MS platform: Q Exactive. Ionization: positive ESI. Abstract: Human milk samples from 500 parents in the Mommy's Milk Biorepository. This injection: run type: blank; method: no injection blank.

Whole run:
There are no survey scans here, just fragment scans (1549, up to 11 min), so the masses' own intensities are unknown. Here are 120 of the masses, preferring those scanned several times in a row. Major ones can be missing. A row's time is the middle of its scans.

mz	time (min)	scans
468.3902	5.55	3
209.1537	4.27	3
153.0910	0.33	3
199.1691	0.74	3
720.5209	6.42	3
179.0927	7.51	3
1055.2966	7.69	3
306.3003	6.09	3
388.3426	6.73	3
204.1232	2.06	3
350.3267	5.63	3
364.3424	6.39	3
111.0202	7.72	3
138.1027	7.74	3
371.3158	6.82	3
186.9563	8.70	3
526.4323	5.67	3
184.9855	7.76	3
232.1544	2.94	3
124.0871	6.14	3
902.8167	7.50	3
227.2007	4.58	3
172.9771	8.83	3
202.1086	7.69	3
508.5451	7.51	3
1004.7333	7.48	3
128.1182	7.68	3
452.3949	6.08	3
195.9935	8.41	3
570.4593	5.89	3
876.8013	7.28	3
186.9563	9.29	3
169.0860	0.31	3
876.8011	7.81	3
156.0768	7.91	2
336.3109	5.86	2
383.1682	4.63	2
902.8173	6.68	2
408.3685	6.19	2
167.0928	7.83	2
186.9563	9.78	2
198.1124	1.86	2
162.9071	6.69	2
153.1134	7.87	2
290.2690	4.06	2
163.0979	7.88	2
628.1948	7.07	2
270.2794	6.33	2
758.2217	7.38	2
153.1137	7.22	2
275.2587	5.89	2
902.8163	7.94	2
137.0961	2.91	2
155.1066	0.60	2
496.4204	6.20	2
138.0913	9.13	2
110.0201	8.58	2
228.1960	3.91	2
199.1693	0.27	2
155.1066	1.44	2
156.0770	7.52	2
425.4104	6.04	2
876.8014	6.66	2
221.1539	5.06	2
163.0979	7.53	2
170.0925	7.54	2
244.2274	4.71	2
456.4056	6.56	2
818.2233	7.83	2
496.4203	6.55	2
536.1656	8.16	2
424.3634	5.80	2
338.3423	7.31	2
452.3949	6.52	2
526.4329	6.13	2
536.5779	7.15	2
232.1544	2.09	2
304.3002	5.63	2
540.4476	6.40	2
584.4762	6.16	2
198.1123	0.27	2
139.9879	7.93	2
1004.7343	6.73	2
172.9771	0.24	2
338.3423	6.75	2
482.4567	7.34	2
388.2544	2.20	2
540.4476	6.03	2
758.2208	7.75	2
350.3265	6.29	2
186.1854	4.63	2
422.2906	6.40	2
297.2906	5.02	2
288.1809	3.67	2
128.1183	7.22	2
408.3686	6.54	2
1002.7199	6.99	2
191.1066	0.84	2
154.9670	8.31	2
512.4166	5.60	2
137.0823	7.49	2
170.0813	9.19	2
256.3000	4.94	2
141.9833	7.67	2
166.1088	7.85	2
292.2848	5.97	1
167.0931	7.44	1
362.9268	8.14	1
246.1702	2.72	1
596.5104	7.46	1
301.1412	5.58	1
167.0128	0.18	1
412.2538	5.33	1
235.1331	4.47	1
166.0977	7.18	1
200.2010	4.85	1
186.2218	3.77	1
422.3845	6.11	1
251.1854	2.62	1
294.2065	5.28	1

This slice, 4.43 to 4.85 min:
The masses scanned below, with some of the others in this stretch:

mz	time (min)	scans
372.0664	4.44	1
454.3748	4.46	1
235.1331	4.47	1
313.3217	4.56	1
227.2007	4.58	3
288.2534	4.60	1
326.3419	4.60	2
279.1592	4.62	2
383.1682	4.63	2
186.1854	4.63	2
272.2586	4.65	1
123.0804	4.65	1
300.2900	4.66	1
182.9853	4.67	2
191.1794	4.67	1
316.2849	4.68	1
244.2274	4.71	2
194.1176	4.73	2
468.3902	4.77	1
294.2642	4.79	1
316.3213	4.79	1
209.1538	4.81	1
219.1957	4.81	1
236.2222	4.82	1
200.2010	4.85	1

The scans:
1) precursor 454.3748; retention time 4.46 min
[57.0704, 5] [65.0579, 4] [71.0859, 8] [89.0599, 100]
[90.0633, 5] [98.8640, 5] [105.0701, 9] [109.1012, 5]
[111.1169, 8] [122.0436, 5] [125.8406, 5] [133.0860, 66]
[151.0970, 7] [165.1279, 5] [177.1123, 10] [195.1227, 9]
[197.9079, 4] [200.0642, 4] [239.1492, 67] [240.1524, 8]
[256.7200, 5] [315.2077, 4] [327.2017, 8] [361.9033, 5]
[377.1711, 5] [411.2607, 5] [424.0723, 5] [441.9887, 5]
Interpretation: Tentatively CCCCCCCCCCCOCCOCCOCCOCCOCCOCCO or a related isomer (C23H48O7, [M+NH4]+). (p = 0.52).
Peaks: m/z 239.1492 C10H23O6+; m/z 195.1227 C8H19O5+; m/z 177.1123 C8H17O4+; m/z 165.1279 C11H17O+; m/z 151.0970 C6H15O4+; m/z 133.0860 C6H13O3+; m/z 111.1169 C8H15+; m/z 109.1012 C8H13+; m/z 105.0701 C8H9+; m/z 89.0599 C4H9O2+; m/z 71.0859 C5H11+; m/z 57.0704 C4H9+

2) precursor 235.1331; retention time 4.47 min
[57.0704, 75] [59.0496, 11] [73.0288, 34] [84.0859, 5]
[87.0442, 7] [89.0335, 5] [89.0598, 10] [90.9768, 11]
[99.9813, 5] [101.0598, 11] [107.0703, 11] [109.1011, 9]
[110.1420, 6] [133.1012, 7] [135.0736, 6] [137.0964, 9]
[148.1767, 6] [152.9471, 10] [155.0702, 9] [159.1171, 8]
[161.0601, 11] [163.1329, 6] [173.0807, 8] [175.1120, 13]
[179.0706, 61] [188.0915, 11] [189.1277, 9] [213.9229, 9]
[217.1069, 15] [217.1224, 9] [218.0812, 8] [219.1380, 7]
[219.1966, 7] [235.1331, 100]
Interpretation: The ion is C14H19O3+. (p = 1.00).
Peaks: m/z 235.1331 precursor; m/z 217.1224 C14H17O2+; m/z 189.1277 C13H17O+; m/z 179.0706 C10H11O3+; m/z 175.1120 C12H15O+; m/z 161.0601 C10H9O2+; m/z 159.1171 C12H15+; m/z 155.0702 C8H11O3+; m/z 137.0964 C9H13O+; m/z 133.1012 C10H13+; m/z 109.1011 C8H13+; m/z 107.0703 C4H11O3+; m/z 101.0598 C5H9O2+; m/z 87.0442 C4H7O2+; m/z 73.0288 C3H5O2+; m/z 59.0496 C3H7O+; m/z 57.0704 C4H9+

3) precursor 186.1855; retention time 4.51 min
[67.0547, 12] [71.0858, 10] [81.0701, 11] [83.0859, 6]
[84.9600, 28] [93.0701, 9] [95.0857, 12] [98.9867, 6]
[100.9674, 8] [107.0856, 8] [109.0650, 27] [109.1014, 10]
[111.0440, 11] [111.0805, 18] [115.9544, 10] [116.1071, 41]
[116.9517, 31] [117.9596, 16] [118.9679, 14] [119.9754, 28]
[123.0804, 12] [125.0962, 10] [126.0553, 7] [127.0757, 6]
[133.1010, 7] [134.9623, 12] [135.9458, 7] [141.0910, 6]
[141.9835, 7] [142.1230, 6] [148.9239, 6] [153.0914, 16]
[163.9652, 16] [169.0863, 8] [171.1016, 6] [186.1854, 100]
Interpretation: Likely formula C11H23NO ([M+H]+, ion C11H24NO+). Some main peaks are unassigned, so the spectrum may be mixed.

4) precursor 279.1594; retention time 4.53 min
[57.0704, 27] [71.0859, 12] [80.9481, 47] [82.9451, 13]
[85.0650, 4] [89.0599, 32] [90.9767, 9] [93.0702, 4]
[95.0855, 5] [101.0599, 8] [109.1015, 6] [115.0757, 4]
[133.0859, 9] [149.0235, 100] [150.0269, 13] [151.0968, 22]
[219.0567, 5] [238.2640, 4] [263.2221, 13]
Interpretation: Likely formula C16H22O4 ([M+H]+, ion C16H23O4+). (p = 0.88).
Possible structures for C16H22O4 [M+H]+ (probability): Dibutyl phthalate, CCCCOC(=O)c1ccccc1C(=O)OCCCC (0.13); Diisobutyl phthalate, CC(C)COC(=O)c1ccccc1C(=O)OCC(C)C (0.05); O=C1CCC2(CC1)OOC1(O2)C2CC3CC(C2)CC1C3 (0.04); MEHP, CCCCC(CC)COC(=O)c1ccccc1C(=O)O (0.03); something else (0.75)
Peaks: m/z 151.0968 C6H15O4+; m/z 149.0235 C8H5O3+; m/z 115.0757 C6H11O2+; m/z 109.1015 C8H13+; m/z 101.0599 C5H9O2+; m/z 95.0855 C7H11+; m/z 93.0702 C7H9+; m/z 85.0650 C5H9O+; m/z 71.0859 C5H11+; m/z 57.0704 C4H9+

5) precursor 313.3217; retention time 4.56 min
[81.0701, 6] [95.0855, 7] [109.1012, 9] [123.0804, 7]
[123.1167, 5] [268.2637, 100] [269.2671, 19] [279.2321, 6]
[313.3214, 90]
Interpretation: [M+H]+ of C19H40N2O; probably N-[3-(dimethylamino)propyl]tetradecanamide, CCCCCCCCCCCCCC(=O)NCCCN(C)C or a near isomer. (p = 0.76).
Peaks: m/z 313.3214 precursor; m/z 268.2637 C17H34NO+; m/z 123.1167 C9H15+; m/z 123.0804 C8H11O+; m/z 109.1012 C8H13+; m/z 95.0855 C7H11+; m/z 81.0701 C6H9+

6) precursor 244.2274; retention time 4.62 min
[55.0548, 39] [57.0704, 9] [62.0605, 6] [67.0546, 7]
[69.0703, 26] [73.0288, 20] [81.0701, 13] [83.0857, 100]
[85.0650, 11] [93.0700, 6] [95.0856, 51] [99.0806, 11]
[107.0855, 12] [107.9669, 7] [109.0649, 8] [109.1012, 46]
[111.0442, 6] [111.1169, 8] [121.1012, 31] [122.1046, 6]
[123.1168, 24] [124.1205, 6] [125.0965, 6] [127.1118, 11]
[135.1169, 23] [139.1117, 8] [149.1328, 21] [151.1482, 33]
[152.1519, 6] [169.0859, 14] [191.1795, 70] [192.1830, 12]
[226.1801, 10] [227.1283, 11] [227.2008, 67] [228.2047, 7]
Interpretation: The ion is C14H30NO2+. (p = 1.00).
Peaks: m/z 227.2008 C14H27O2+; m/z 191.1795 C14H23+; m/z 151.1482 C11H19+; m/z 149.1328 C11H17+; m/z 127.1118 C8H15O+; m/z 125.0965 C8H13O+; m/z 123.1168 C9H15+; m/z 121.1012 C9H13+; m/z 111.1169 C8H15+; m/z 109.1012 C8H13+; m/z 109.0649 C7H9O+; m/z 107.0855 C8H11+; m/z 99.0806 C6H11O+; m/z 95.0856 C7H11+; m/z 93.0700 C7H9+; m/z 85.0650 C5H9O+; m/z 83.0857 C6H11+; m/z 81.0701 C6H9+; m/z 73.0288 C3H5O2+; m/z 69.0703 C5H9+; m/z 67.0546 C5H7+; m/z 57.0704 C4H9+; m/z 55.0548 C4H7+

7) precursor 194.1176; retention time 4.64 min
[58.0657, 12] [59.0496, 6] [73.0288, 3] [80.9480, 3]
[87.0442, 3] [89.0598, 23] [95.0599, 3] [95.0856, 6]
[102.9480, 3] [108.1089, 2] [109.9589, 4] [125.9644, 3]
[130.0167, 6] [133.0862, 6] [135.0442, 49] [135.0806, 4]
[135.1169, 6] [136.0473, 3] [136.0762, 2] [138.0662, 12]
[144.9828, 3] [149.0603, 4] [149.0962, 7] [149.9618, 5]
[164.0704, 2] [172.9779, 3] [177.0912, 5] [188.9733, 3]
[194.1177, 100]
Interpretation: The ion is C11H16NO2+. (p = 0.99).
Possible structures (probability): (3-carboxyphenyl)methyl-trimethylazanium, C[N+](C)(C)Cc1cccc(C(=O)O)c1 as [M]+ (0.22); (4-carboxyphenyl)methyl-trimethylazanium, C[N+](C)(C)Cc1ccc(C(=O)O)cc1 as [M]+ (0.17); 1,3-Benzodioxolylbutanamine, CCC(N)Cc1ccc2c(c1)OCO2 as [M+H]+ (0.11); C[N+](C)(C)CC(=O)c1ccc(O)cc1 as [M]+ (in silico) (0.03); something else (0.47)
Peaks: m/z 194.1177 precursor; m/z 177.0912 C11H13O2+; m/z 164.0704 C9H10NO2+; m/z 149.0962 C10H13O+; m/z 149.0603 C9H9O2+; m/z 136.0762 C8H10NO+; m/z 135.1169 C10H15+; m/z 135.0806 C9H11O+; m/z 135.0442 C8H7O2+; m/z 95.0856 C7H11+; m/z 87.0442 C4H7O2+; m/z 73.0288 C3H5O2+; m/z 59.0496 C3H7O+; m/z 58.0657 C3H8N+

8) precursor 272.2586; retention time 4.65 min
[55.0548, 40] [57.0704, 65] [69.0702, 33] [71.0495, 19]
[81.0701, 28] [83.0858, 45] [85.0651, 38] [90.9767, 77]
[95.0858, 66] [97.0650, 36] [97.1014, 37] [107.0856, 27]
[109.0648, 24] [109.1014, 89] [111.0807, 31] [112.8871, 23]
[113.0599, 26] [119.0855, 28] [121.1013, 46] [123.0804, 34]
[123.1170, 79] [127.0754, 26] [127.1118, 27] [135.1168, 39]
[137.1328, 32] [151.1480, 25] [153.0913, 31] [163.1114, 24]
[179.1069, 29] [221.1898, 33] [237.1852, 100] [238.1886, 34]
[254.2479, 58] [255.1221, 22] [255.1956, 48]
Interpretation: The ion is C16H34NO2+. (p = 0.92).
Peaks: m/z 254.2479 C16H32NO+; m/z 137.1328 C10H17+; m/z 135.1168 C10H15+; m/z 127.1118 C8H15O+; m/z 127.0754 C7H11O2+; m/z 123.1170 C9H15+; m/z 123.0804 C8H11O+; m/z 121.1013 C9H13+; m/z 119.0855 C9H11+; m/z 113.0599 C6H9O2+; m/z 111.0807 C7H11O+; m/z 109.1014 C8H13+; m/z 109.0648 C7H9O+; m/z 107.0856 C8H11+; m/z 97.1014 C7H13+; m/z 97.0650 C6H9O+; m/z 95.0858 C7H11+; m/z 85.0651 C5H9O+; m/z 83.0858 C6H11+; m/z 81.0701 C6H9+; m/z 71.0495 C4H7O+; m/z 69.0702 C5H9+; m/z 57.0704 C4H9+; m/z 55.0548 C4H7+

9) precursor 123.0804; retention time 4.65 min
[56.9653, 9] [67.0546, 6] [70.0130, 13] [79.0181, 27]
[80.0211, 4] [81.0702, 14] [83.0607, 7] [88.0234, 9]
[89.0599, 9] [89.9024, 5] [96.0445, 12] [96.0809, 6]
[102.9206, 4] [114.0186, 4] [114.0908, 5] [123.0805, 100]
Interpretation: Likely formula C8H10O ([M+H]+, ion C8H11O+).

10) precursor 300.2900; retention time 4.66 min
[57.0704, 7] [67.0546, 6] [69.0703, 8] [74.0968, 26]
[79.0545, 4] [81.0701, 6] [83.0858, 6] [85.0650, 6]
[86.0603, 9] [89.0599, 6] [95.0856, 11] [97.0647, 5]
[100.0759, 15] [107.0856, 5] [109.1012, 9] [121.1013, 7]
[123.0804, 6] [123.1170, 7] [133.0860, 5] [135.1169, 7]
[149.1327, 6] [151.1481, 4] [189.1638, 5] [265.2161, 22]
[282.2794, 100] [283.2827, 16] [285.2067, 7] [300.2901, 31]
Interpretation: Likely formula C18H37NO2 ([M+H]+, ion C18H38NO2+). (p = 0.84).
Peaks: m/z 300.2901 precursor; m/z 282.2794 C18H36NO+; m/z 151.1481 C11H19+; m/z 149.1327 C11H17+; m/z 135.1169 C10H15+; m/z 123.1170 C9H15+; m/z 123.0804 C8H11O+; m/z 121.1013 C9H13+; m/z 109.1012 C8H13+; m/z 107.0856 C8H11+; m/z 100.0759 C5H10NO+; m/z 97.0647 C6H9O+; m/z 95.0856 C7H11+; m/z 86.0603 C4H8NO+; m/z 85.0650 C5H9O+; m/z 83.0858 C6H11+; m/z 81.0701 C6H9+; m/z 79.0545 C6H7+; m/z 74.0968 C4H12N+; m/z 69.0703 C5H9+; m/z 67.0546 C5H7+; m/z 57.0704 C4H9+

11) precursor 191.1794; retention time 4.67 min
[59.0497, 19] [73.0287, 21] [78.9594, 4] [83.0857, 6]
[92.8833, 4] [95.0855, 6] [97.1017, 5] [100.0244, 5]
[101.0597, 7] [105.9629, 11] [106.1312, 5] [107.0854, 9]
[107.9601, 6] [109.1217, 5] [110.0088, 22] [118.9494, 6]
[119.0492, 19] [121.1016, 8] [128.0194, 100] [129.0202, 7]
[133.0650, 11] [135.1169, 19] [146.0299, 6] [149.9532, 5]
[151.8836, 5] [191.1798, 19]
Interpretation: The ion is C14H23+. This scan alone may not settle the call. Some main peaks are unassigned, so the spectrum may be mixed.

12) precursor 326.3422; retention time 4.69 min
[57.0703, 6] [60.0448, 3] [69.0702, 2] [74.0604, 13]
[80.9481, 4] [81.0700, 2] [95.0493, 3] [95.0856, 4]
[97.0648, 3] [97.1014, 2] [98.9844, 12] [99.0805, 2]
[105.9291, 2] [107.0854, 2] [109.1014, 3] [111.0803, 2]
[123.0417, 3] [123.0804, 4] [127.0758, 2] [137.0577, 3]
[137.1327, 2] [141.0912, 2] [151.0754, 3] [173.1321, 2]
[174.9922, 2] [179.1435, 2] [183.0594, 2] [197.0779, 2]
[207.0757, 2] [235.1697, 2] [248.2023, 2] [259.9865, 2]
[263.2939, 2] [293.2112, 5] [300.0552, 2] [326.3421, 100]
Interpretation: Tentative composition C21H44NO+. This spectrum alone may not be enough to confirm it.

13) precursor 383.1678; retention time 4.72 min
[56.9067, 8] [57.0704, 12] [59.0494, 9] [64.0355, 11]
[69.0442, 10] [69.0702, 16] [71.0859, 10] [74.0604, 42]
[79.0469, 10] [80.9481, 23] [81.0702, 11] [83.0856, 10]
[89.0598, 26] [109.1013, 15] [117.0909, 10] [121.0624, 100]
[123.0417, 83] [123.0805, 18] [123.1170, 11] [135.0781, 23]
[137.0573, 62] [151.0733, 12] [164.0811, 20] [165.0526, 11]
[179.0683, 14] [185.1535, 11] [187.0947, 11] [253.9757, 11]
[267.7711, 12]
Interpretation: Tentative composition C17H28NaO8+. This spectrum alone may not be enough to confirm it. (p = 0.56).
Peaks: m/z 187.0947 C7H16NaO4+; m/z 185.1535 C11H21O2+; m/z 179.0683 C8H12NaO3+; m/z 165.0526 C7H10NaO3+; m/z 151.0733 C7H12NaO2+; m/z 137.0573 C6H10NaO2+; m/z 135.0781 C7H12NaO+; m/z 123.1170 C9H15+; m/z 123.0805 C8H11O+; m/z 123.0417 C5H8NaO2+; m/z 121.0624 C6H10NaO+; m/z 117.0909 C6H13O2+; m/z 109.1013 C8H13+; m/z 89.0598 C4H9O2+; m/z 83.0856 C6H11+; m/z 81.0702 C6H9+; m/z 71.0859 C5H11+; m/z 69.0702 C5H9+; m/z 59.0494 C3H7O+; m/z 57.0704 C4H9+

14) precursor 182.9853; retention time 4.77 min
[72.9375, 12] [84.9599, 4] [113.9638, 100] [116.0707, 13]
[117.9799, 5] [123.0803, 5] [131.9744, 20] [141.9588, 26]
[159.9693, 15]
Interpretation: Likely inorganic or metal-containing ion. (p = 0.80)

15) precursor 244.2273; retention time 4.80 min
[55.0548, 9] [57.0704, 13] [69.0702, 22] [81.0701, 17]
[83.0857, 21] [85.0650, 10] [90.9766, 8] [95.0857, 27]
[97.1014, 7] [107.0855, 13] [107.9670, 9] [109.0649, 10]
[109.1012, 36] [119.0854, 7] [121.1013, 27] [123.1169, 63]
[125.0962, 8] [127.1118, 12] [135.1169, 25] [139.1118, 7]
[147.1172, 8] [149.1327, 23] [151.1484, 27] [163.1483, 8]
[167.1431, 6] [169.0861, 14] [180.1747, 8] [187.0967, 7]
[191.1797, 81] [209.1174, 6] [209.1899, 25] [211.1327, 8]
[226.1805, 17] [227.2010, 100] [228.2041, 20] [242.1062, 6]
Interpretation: The ion is C14H30NO2+. (p = 1.00).
Peaks: m/z 227.2010 C14H27O2+; m/z 209.1899 C14H25O+; m/z 191.1797 C14H23+; m/z 180.1747 C12H22N+; m/z 167.1431 C11H19O+; m/z 163.1483 C12H19+; m/z 151.1484 C11H19+; m/z 149.1327 C11H17+; m/z 127.1118 C8H15O+; m/z 125.0962 C8H13O+; m/z 123.1169 C9H15+; m/z 121.1013 C9H13+; m/z 119.0854 C9H11+; m/z 109.1012 C8H13+; m/z 109.0649 C7H9O+; m/z 107.0855 C8H11+; m/z 97.1014 C7H13+; m/z 95.0857 C7H11+; m/z 85.0650 C5H9O+; m/z 83.0857 C6H11+; m/z 81.0701 C6H9+; m/z 69.0702 C5H9+; m/z 57.0704 C4H9+; m/z 55.0548 C4H7+

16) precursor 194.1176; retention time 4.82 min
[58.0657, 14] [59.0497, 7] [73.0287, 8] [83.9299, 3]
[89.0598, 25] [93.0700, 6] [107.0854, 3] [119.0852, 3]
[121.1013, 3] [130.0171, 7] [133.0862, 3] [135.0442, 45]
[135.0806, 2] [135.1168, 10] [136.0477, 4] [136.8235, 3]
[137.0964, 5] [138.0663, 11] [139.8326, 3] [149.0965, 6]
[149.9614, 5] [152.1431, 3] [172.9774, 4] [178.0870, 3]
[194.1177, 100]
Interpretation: The ion is C11H16NO2+. (p = 0.99).
Possible structures (probability): (3-carboxyphenyl)methyl-trimethylazanium, C[N+](C)(C)Cc1cccc(C(=O)O)c1 as [M]+ (0.22); (4-carboxyphenyl)methyl-trimethylazanium, C[N+](C)(C)Cc1ccc(C(=O)O)cc1 as [M]+ (0.17); 1,3-Benzodioxolylbutanamine, CCC(N)Cc1ccc2c(c1)OCO2 as [M+H]+ (0.11); C[N+](C)(C)CC(=O)c1ccc(O)cc1 as [M]+ (in silico) (0.03); something else (0.47)
Peaks: m/z 194.1177 precursor; m/z 178.0870 C10H12NO2+; m/z 149.0965 C10H13O+; m/z 137.0964 C9H13O+; m/z 135.1168 C10H15+; m/z 135.0806 C9H11O+; m/z 135.0442 C8H7O2+; m/z 121.1013 C9H13+; m/z 119.0852 C9H11+; m/z 107.0854 C8H11+; m/z 93.0700 C7H9+; m/z 73.0287 C3H5O2+; m/z 59.0497 C3H7O+; m/z 58.0657 C3H8N+

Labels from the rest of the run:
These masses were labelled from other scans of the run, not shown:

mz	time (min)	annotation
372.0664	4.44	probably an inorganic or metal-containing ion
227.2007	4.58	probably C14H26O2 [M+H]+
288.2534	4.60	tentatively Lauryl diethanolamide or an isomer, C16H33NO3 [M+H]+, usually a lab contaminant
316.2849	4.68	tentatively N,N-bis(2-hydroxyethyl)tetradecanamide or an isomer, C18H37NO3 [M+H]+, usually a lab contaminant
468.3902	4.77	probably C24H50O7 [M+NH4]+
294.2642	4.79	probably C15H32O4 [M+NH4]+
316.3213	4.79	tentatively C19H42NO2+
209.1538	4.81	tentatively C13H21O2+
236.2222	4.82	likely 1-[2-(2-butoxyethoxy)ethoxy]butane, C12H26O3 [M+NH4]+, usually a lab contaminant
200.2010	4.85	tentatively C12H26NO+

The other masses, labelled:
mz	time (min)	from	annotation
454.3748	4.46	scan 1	tentatively CCCCCCCCCCCOCCOCCOCCOCCOCCOCCO or an isomer, C23H48O7 [M+NH4]+, usually a lab contaminant
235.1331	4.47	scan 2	C14H19O3+
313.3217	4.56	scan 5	likely N-[3-(dimethylamino)propyl]tetradecanamide or an isomer, C19H40N2O [M+H]+, usually a lab contaminant
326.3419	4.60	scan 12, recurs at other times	tentatively C21H44NO+ (perhaps background, or a peak's tail)
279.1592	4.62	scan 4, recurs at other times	probably C16H22O4 [M+H]+ (perhaps background, or a peak's tail)
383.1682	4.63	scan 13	tentatively C17H28NaO8+
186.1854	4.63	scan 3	probably C11H23NO [M+H]+ (the spectrum may be mixed)
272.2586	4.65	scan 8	C16H34NO2+
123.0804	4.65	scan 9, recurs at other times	probably C8H10O [M+H]+ (perhaps background, or a peak's tail)
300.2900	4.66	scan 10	probably C18H37NO2 [M+H]+
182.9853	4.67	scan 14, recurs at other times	probably an inorganic or metal-containing ion (perhaps background, or a peak's tail)
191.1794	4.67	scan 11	probably C14H23+ (the spectrum may be mixed)
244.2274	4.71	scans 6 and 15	C14H30NO2+
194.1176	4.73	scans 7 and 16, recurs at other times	C11H16NO2+ (perhaps background, or a peak's tail)
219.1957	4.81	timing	probably [M+H]+ of the molecule that gives 236.2222 (likely 1-[2-(2-butoxyethoxy)ethoxy]butane), usually a lab contaminant

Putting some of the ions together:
- At 4.82 min, 2 masses probably come from one molecule, likely 1-[2-(2-butoxyethoxy)ethoxy]butane (C12H26O3), usually a lab contaminant: 236.2222 [M+NH4]+ and 219.1957 [M+H]+.